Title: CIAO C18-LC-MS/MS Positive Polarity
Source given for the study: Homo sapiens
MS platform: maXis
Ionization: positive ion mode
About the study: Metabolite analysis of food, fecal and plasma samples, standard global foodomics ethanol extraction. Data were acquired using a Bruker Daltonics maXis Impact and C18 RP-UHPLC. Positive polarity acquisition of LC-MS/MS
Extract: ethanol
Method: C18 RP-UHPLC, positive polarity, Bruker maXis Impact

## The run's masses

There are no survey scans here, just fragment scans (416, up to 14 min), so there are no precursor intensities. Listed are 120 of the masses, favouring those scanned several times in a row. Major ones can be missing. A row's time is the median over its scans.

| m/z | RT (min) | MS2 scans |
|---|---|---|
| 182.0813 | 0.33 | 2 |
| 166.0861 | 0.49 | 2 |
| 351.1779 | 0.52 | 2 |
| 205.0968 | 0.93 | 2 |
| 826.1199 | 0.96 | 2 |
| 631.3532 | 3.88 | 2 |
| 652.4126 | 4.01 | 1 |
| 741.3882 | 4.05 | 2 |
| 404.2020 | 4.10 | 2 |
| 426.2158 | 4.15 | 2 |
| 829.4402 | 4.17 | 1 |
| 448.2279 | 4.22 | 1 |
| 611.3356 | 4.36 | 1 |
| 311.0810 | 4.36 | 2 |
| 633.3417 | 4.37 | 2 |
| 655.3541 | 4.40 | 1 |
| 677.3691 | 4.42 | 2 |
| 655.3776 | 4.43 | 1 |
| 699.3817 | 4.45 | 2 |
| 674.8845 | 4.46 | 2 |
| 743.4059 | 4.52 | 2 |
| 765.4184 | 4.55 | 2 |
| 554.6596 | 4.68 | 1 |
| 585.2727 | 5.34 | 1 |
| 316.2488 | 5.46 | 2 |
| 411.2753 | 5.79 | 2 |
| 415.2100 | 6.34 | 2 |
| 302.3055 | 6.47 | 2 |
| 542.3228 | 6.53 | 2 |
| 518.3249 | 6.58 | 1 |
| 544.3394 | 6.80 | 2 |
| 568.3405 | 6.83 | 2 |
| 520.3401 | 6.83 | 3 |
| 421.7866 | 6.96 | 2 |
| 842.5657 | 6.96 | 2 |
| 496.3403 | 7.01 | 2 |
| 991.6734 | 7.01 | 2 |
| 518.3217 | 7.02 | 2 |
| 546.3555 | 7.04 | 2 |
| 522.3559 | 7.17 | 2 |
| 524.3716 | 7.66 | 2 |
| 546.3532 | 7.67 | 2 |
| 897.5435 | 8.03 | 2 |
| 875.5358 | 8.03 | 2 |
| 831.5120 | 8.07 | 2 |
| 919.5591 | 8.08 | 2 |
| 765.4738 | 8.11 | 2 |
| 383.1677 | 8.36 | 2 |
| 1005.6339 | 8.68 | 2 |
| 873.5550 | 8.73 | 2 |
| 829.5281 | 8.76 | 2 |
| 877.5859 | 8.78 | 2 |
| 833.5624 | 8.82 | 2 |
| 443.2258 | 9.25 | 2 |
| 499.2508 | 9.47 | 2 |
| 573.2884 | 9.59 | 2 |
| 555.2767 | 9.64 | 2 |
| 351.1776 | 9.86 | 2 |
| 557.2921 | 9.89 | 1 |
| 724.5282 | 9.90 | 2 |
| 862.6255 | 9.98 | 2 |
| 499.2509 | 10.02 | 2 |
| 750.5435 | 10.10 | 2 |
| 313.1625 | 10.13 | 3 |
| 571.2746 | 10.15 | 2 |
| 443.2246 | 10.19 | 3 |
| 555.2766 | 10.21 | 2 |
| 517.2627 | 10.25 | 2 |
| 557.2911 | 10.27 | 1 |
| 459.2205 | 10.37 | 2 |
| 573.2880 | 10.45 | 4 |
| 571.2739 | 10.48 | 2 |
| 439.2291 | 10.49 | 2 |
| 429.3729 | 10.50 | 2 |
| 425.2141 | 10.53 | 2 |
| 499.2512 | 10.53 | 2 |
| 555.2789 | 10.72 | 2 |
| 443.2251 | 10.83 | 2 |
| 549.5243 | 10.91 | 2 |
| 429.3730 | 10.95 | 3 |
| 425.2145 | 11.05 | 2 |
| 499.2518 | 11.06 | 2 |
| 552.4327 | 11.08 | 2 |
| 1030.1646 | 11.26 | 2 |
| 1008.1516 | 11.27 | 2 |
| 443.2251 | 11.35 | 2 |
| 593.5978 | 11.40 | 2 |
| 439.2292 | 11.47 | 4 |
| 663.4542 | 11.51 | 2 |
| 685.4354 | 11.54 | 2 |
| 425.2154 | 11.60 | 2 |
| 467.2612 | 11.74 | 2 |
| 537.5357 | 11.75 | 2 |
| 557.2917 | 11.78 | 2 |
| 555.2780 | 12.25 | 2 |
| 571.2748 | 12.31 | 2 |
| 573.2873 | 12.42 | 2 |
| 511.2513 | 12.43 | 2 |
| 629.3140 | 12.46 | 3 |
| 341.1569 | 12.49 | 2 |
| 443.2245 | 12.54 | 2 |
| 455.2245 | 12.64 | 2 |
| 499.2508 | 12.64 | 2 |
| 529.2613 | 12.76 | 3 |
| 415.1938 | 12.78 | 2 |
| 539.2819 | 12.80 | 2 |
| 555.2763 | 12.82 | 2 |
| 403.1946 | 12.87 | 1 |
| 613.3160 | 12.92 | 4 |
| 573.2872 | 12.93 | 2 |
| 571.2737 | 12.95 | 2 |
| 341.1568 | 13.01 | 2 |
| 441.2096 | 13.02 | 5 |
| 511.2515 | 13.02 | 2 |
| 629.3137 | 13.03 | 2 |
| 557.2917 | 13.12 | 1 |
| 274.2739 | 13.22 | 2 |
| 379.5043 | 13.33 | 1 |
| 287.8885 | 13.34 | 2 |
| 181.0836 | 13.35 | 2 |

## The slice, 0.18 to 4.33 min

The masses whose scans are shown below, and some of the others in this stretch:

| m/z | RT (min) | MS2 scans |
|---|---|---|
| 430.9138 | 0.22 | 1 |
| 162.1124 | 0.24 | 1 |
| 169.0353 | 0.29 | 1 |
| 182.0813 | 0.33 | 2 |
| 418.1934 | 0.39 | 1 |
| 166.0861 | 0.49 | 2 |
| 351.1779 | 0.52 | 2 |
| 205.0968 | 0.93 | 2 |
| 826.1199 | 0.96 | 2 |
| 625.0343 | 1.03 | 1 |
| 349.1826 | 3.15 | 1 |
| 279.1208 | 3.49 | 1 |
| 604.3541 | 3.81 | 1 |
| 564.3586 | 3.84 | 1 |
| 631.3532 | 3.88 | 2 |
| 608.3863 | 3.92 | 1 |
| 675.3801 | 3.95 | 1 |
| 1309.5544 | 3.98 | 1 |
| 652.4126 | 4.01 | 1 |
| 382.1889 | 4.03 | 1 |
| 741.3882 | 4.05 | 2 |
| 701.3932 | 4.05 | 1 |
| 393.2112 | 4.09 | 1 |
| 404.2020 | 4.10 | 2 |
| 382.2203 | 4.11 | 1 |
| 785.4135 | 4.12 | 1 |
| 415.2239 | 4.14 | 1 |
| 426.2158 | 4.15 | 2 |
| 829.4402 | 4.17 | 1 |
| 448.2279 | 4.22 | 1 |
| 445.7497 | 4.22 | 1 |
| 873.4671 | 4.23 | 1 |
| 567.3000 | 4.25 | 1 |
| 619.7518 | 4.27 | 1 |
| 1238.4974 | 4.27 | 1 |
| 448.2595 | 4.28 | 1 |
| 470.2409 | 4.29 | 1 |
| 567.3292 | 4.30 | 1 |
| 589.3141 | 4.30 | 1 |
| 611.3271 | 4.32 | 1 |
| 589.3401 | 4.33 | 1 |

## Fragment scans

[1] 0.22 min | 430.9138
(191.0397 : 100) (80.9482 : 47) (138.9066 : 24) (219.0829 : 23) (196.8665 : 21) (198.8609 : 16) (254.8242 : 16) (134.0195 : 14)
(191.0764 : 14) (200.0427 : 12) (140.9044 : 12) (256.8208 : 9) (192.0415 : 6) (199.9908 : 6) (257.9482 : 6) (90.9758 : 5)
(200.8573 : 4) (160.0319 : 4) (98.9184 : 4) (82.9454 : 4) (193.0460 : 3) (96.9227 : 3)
Likely salt cluster ion. A better scan would help confirm this.

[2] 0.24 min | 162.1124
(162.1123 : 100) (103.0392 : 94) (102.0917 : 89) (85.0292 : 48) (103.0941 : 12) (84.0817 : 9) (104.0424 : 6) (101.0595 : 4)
Composition C7H16NO3+; not identified further.
Assigned peaks: 84.0817 C5H10N+ (loss of C2H6O3); 85.0292 C4H5O2+; 101.0595 C5H9O2+ (loss of C2H7NO); 102.0917 C5H12NO+ (loss of C2H4O2); 103.0392 C4H7O3+ (loss of C3H9N); 162.1123 C7H16NO3+ precursor

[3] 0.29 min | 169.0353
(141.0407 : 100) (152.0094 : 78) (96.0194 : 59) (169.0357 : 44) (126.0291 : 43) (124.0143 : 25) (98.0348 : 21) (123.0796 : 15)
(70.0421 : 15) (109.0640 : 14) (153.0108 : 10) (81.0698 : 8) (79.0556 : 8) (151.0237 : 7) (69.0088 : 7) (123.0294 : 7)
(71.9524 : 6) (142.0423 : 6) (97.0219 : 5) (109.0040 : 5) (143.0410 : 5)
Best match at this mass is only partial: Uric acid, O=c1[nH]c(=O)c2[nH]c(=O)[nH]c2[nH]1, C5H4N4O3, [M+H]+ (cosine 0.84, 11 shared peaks). Tentative formulas, best first: C5H5N4O3+, score 0.97. The first would be C5H4N4O3 as [M+H]+. Assuming C5H5N4O3+: fragment formulas: 141.0407 C4H5N4O2+, 126.0291 C4H4N3O2+, 124.0143 C4H2N3O2+, 109.0040 C4HN2O2+, 98.0348 C3H4N3O+, 96.0194 C3H2N3O+, 69.0088 C2HN2O+. Precursor loses NH3 to 152.0094, CO to 141.0407, HNCO to 126.0291, CH3NO to 124.0143.

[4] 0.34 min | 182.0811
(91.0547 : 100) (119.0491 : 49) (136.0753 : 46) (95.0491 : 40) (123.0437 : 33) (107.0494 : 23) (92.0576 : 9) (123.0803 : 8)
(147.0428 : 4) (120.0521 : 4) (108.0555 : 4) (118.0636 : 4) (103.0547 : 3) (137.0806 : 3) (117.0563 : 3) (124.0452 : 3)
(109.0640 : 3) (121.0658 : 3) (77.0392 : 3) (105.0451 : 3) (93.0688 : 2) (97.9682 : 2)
Level 2: Tyrosine | C9H11NO3 | [M+H]+ | NC(Cc1ccc(O)cc1)C(=O)O.
Assigned peaks: 77.0392 C6H5+ phenyl; 91.0547 C7H7+ benzyl/tropylium; 95.0491 C6H7O+ (*c1ccc(O)cc1); 107.0494 C7H7O+ hydroxybenzyl; 109.0640 C7H9O+ (*Cc1ccc(O)cc1); 119.0491 C8H7O+ (loss of CH5NO2); 121.0658 C8H9O+ (loss of CH3NO2); 136.0753 C8H10NO+ tyrosine immonium

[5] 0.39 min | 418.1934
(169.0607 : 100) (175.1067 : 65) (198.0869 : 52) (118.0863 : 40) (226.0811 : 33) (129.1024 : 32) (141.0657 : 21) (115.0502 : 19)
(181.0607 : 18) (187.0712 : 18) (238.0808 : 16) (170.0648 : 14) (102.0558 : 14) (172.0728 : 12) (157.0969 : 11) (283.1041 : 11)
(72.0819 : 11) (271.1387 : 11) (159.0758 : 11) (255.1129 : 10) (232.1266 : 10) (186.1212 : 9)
Likely formula C16H27N5O8 ([M+H]+, ion C16H28N5O8+).
Candidates for C16H27N5O8 [M+H]+, with the chance of each: 0.21 CC(C)C(NC(=O)CNC(=O)CNC(=O)CNC(=O)C(N)CCC(=O)O)C(=O)O (in silico); 0.79 not listed
Assigned peaks: 102.0558 C4H8NO2+; 115.0502 C4H7N2O2+; 118.0863 C5H12NO2+; 129.1024 C6H13N2O+; 141.0657 C6H9N2O2+; 157.0969 C7H13N2O2+; 159.0758 C6H11N2O3+; 169.0607 C7H9N2O3+; 172.0728 C6H10N3O3+; 181.0607 C8H9N2O3+; 187.0712 C7H11N2O4+; 198.0869 C8H12N3O3+; 271.1387 C10H23O8+ (loss of C6H5N5); 283.1041 C11H15N4O5+ (loss of C5H13NO3)

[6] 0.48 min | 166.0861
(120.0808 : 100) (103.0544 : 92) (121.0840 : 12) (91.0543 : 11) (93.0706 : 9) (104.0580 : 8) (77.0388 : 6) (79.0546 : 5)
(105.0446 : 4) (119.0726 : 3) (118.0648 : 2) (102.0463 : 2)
[M+H]+ of Phenylalanine (C9H11NO2); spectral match. NC(Cc1ccccc1)C(=O)O.
Assigned peaks: 79.0546 C6H7+ (*c1ccccc1); 91.0543 C7H7+ benzyl/tropylium; 93.0706 C7H9+ (*Cc1ccccc1); 103.0544 C8H7+ (loss of CH5NO2); 120.0808 C8H10N+ phenylalanine immonium

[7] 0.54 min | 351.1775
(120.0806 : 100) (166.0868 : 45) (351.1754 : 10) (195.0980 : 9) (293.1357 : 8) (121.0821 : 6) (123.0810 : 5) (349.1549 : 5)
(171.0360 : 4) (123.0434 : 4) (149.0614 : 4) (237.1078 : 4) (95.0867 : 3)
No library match. Tentative formulas, best first: C14H27N2O8+, score 0.08. By mass alone: 120.0806 C8H10N+. Often a marker: 120.0806 (phenylalanine immonium); isomers are possible.

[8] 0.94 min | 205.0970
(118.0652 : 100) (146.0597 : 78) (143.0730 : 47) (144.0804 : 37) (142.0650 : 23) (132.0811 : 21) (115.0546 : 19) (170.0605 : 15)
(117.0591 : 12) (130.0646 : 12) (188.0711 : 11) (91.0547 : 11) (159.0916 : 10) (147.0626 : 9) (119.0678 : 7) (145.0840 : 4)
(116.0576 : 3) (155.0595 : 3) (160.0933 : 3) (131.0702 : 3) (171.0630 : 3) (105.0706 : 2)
Level 2: Tryptophan | C11H12N2O2 | [M+H]+ | c1(CC(N)C(=O)O)c[nH]c2ccccc12.
Assigned peaks: 91.0547 C7H7+ (loss of C4H6N2O2); 115.0546 C9H7+ (loss of C2H6N2O2); 118.0652 C8H8N+ (*c1c[nH]c2ccccc12); 130.0646 C9H8N+ indolylmethyl (quinolinium); 132.0811 C9H10N+ (*Cc1c[nH]c2ccccc12); 142.0650 C10H8N+ (loss of CH5NO2); 143.0730 C10H9N+•; 144.0804 C10H10N+ (loss of CH3NO2); 146.0597 C9H8NO+ (loss of C2H5NO); 159.0916 C10H11N2+ tryptophan immonium; 170.0605 C11H8NO+ (loss of H2O + NH3); 188.0711 C11H10NO2+ (loss of NH3)

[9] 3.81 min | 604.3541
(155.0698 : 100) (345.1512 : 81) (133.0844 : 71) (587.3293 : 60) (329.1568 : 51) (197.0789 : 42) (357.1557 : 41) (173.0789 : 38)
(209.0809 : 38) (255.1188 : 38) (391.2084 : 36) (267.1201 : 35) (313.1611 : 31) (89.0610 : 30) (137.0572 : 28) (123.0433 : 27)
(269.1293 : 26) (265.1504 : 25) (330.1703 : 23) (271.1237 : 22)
Composition C26H54NO14+; not identified further. A better scan would help confirm this.

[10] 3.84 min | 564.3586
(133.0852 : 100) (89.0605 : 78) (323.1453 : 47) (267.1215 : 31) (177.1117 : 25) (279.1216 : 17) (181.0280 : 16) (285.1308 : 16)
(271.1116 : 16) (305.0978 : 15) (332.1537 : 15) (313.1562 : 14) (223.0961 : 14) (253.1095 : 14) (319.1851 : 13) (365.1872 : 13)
[M+NH4]+ of C24H50O13; best candidate, uncertain: dodecaethylene glycol, OCCOCCOCCOCCOCCOCCOCCOCCOCCOCCOCCOCCO.
Candidates for C24H50O13 [M+NH4]+, with the chance of each: 0.70 dodecaethylene glycol, OCCOCCOCCOCCOCCOCCOCCOCCOCCOCCOCCOCCO; 0.05 OCCOCCOCCOCCOCCOCCCCOCCOCCOCCOCCOCCOO; 0.04 COC(COCCOCCOCCOCCOCCOCCOCCOCCOCCOCCO)OC; 0.21 not listed
Assigned peaks: 89.0605 C4H9O2+; 133.0852 C6H13O3+; 177.1117 C8H17O4+; 223.0961 C12H15O4+; 253.1095 C16H15NO2+•

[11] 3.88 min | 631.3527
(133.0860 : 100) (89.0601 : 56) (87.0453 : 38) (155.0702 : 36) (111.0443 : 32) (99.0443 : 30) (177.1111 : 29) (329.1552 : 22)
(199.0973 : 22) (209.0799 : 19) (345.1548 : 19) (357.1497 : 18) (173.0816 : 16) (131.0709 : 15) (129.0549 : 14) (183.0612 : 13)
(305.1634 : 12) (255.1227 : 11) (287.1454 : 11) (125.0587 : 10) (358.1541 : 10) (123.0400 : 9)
Likely formula C28H54O15 ([M+H]+, ion C28H55O15+).
Candidates for C28H54O15 [M+H]+, with the chance of each: 0.05 OCCOCCOCCOCCOCCOCCOC1COC2C(OCCOCCOCCOCCOCCO)COC12 (in silico); 0.04 O=C(O)CCCCC(=O)OCCOCCOCCOCCOCCOCCOCCOCCOCCOCCOCCO; 0.03 O=C(CCCCC(=O)OCCOCCOCCOCCOCCOCCO)OCCOCCOCCOCCOCCO (in silico); 0.88 not listed
Assigned peaks: 89.0601 C4H9O2+; 99.0443 C5H7O2+; 111.0443 C6H7O2+; 129.0549 C6H9O3+; 131.0709 C6H11O3+; 133.0860 C6H13O3+; 155.0702 C8H11O3+; 173.0816 C8H13O4+; 199.0973 C10H15O4+; 329.1552 C23H21O2+; 345.1548 C16H25O8+

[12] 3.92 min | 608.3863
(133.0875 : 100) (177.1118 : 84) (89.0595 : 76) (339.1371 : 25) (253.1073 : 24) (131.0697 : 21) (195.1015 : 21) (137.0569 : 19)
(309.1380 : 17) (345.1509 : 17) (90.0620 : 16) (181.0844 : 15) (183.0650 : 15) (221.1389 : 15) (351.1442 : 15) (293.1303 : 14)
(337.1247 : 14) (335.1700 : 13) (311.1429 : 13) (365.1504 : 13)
Best ion formula, uncertain: C26H58NO14+.

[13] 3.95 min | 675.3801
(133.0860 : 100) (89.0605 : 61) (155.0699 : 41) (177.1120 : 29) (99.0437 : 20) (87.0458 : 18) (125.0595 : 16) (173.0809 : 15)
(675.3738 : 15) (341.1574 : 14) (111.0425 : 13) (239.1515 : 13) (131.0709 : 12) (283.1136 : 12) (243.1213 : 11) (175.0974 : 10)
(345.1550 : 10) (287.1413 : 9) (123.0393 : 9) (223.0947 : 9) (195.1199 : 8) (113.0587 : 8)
Best ion formula, uncertain: C30H59O16+. A better scan would help confirm this.
Candidates for C30H58O16 [M+H]+, with the chance of each: 0.11 O=C(O)CCCCC(=O)OCCOCCOCCOCCOCCOCCOCCOCCOCCOCCOCCOCCO; 0.03 COC(=O)CCOCCOCCOCCOCCOCCOCCOCCOCCOCCOCCOCCOCCC(=O)OC; 0.86 not listed
Assigned peaks: 89.0605 C4H9O2+; 99.0437 C5H7O2+; 125.0595 C7H9O2+; 131.0709 C6H11O3+; 133.0860 C6H13O3+; 155.0699 C8H11O3+; 173.0809 C8H13O4+; 175.0974 C8H15O4+; 177.1120 C8H17O4+; 345.1550 C16H25O8+; 675.3738 C30H59O16+ precursor

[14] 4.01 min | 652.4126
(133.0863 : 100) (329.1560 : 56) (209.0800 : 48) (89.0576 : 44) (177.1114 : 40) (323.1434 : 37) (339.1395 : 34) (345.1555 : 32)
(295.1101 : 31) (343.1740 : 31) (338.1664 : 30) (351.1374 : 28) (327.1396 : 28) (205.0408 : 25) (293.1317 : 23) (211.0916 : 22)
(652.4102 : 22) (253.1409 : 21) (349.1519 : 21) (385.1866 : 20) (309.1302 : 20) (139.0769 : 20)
Composition C28H62NO15+; not identified further. A better scan would help confirm this.

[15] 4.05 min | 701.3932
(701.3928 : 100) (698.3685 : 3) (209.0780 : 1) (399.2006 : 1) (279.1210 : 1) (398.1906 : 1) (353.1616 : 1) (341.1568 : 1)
Best ion formula, uncertain: C30H62NaO16+. This ion alone may not settle the call.

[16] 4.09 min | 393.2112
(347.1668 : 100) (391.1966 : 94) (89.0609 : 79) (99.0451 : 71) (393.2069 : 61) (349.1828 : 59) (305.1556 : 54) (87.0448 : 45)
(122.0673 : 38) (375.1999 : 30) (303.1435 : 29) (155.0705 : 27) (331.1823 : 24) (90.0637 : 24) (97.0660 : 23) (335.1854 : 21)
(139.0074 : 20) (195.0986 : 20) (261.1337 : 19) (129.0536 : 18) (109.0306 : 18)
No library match. No confident formula. By mass alone: 155.0705 C8H11O3+, 87.0448 C4H7O2+.

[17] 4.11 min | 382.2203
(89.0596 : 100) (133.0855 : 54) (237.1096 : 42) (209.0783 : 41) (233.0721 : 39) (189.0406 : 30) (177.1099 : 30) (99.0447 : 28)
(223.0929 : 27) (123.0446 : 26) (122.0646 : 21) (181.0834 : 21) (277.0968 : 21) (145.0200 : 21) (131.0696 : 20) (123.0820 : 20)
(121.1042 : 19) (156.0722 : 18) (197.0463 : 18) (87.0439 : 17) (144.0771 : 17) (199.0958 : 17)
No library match. No confident formula. By mass alone: 144.0771 C5H10N3O2+, 99.0447 C5H7O2+, 89.0596 C4H9O2+, 87.0439 C4H7O2+. Often a marker: 89.0596 (polyethylene glycol unit); isomers are possible.

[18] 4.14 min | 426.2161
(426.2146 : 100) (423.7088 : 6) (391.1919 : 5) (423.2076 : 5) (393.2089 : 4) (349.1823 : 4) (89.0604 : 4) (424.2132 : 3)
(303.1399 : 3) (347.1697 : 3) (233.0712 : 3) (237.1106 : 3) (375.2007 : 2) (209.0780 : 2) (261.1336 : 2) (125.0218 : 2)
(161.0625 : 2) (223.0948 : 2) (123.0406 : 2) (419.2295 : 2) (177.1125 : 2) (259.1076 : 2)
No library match. No confident formula. By mass alone: 89.0604 C4H9O2+. Often a marker: 89.0604 (polyethylene glycol unit); isomers are possible.

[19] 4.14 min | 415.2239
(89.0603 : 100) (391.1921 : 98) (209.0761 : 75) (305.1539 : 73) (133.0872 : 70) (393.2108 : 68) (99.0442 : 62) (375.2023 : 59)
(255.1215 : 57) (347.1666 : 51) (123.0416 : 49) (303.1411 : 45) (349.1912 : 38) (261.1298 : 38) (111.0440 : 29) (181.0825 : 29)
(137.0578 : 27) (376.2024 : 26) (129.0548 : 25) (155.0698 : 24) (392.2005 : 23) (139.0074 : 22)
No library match. No confident formula. By mass alone: 129.0548 C6H9O3+, 99.0442 C5H7O2+, 89.0603 C4H9O2+. Often a marker: 89.0603 (polyethylene glycol unit); isomers are possible.

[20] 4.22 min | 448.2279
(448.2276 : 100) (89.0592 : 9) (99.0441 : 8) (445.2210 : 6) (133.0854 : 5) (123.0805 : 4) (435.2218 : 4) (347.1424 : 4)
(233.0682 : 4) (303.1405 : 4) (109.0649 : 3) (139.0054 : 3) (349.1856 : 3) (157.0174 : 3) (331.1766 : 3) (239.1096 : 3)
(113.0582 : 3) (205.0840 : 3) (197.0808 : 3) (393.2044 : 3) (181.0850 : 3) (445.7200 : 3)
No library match. No confident formula. By mass alone: 109.0649 C7H9O+, 99.0441 C5H7O2+, 89.0592 C4H9O2+. Often a marker: 89.0592 (polyethylene glycol unit); isomers are possible.

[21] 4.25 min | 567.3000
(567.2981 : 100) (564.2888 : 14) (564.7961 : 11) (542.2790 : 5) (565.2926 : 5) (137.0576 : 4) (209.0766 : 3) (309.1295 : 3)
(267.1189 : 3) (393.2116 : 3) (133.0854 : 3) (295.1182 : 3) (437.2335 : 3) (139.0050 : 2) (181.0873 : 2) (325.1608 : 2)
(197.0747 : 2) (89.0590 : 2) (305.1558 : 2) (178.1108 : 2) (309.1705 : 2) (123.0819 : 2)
Best ion formula, uncertain: C24H48NaO13+. This ion alone may not settle the call.

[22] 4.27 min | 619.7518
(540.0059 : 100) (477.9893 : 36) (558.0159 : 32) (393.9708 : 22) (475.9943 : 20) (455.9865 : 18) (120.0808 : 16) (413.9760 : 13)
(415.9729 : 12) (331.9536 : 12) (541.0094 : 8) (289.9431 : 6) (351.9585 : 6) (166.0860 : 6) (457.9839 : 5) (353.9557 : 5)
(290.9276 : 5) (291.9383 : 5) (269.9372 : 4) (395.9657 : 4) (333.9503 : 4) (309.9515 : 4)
Likely inorganic or metal-containing ion.

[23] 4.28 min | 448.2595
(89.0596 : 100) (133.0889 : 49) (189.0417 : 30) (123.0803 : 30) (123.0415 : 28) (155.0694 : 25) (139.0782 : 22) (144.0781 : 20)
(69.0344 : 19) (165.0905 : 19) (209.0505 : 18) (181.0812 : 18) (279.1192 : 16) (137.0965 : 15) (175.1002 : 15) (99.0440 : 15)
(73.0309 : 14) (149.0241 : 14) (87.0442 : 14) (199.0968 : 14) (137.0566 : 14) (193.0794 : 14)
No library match. No confident formula. By mass alone: 137.0965 C9H13O+, 99.0440 C5H7O2+, 89.0596 C4H9O2+, 87.0442 C4H7O2+. Often a marker: 89.0596 (polyethylene glycol unit); isomers are possible.

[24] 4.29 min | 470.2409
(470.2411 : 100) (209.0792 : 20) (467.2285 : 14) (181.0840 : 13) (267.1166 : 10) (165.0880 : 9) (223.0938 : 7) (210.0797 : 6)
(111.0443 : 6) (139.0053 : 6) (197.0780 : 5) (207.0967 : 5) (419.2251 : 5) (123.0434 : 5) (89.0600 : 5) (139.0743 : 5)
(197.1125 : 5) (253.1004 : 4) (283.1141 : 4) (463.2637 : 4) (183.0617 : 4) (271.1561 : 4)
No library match. No confident formula. By mass alone: 111.0443 C6H7O2+, 89.0600 C4H9O2+. Often a marker: 89.0600 (polyethylene glycol unit); isomers are possible.

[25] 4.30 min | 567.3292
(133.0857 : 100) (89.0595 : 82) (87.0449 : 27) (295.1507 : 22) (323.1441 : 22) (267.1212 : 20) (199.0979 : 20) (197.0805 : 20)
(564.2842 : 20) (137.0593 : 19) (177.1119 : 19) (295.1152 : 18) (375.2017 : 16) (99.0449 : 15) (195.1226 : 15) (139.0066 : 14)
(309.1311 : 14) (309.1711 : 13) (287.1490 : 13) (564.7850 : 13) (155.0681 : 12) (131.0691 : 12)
Best ion formula, uncertain: C32H48NaO7+.
Assigned peaks: 87.0449 C4H7O2+; 99.0449 C5H7O2+; 155.0681 C6H12NaO3+; 195.1226 C8H19O5+; 287.1490 C14H23O6+; 295.1152 C13H20NaO6+; 295.1507 C14H24NaO5+; 309.1311 C14H22NaO6+; 309.1711 C17H25O5+

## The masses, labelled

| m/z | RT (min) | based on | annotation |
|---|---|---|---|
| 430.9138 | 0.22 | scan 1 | probably a salt cluster ion |
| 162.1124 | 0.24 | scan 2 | C7H16NO3+ |
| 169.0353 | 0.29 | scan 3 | unknown |
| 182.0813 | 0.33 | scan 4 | putatively Tyrosine, C9H11NO3 [M+H]+ |
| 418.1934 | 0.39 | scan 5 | probably C16H27N5O8 [M+H]+ |
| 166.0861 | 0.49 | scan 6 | putatively Phenylalanine, C9H11NO2 [M+H]+ |
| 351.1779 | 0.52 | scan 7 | unknown |
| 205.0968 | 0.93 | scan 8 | putatively Tryptophan, C11H12N2O2 [M+H]+ |
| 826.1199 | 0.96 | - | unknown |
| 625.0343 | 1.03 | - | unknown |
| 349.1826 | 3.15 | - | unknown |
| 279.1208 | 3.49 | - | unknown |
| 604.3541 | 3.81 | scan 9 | probably C26H54NO14+ |
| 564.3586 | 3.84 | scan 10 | tentatively dodecaethylene glycol, C24H50O13 [M+NH4]+, usually a lab contaminant |
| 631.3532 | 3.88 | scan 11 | probably C28H54O15 [M+H]+ |
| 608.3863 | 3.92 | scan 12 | tentatively C26H58NO14+ |
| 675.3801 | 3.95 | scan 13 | tentatively C30H59O16+ |
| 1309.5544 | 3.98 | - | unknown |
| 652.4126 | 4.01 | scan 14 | probably C28H62NO15+ |
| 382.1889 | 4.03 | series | probably a PEG-type polymer or detergent, in a series with steps of C2H4O |
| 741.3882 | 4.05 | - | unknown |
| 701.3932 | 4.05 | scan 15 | tentatively C30H62NaO16+ |
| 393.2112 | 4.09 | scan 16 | unknown |
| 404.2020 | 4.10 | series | probably a PEG-type polymer or detergent, in a series with steps of C2H4O |
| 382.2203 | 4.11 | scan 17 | unknown |
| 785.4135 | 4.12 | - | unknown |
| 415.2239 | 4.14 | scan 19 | unknown |
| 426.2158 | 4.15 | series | probably a PEG-type polymer or detergent, in a series with steps of C2H4O |
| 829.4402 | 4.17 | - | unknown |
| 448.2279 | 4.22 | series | probably a PEG-type polymer or detergent, in a series with steps of C2H4O |
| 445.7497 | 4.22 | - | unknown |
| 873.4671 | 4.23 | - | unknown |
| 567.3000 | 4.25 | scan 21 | tentatively C24H48NaO13+, in a PEG-type series, so probably a contaminant |
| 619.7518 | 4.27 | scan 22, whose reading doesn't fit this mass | unknown |
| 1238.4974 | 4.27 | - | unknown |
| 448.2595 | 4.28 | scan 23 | unknown |
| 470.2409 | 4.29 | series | probably a PEG-type polymer or detergent, in a series with steps of C2H4O |
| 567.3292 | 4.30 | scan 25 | tentatively C32H48NaO7+ |
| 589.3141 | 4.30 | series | probably a PEG-type polymer or detergent, in a series with steps of C2H4O |
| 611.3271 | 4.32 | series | probably a PEG-type polymer or detergent, in a series with steps of C2H4O |
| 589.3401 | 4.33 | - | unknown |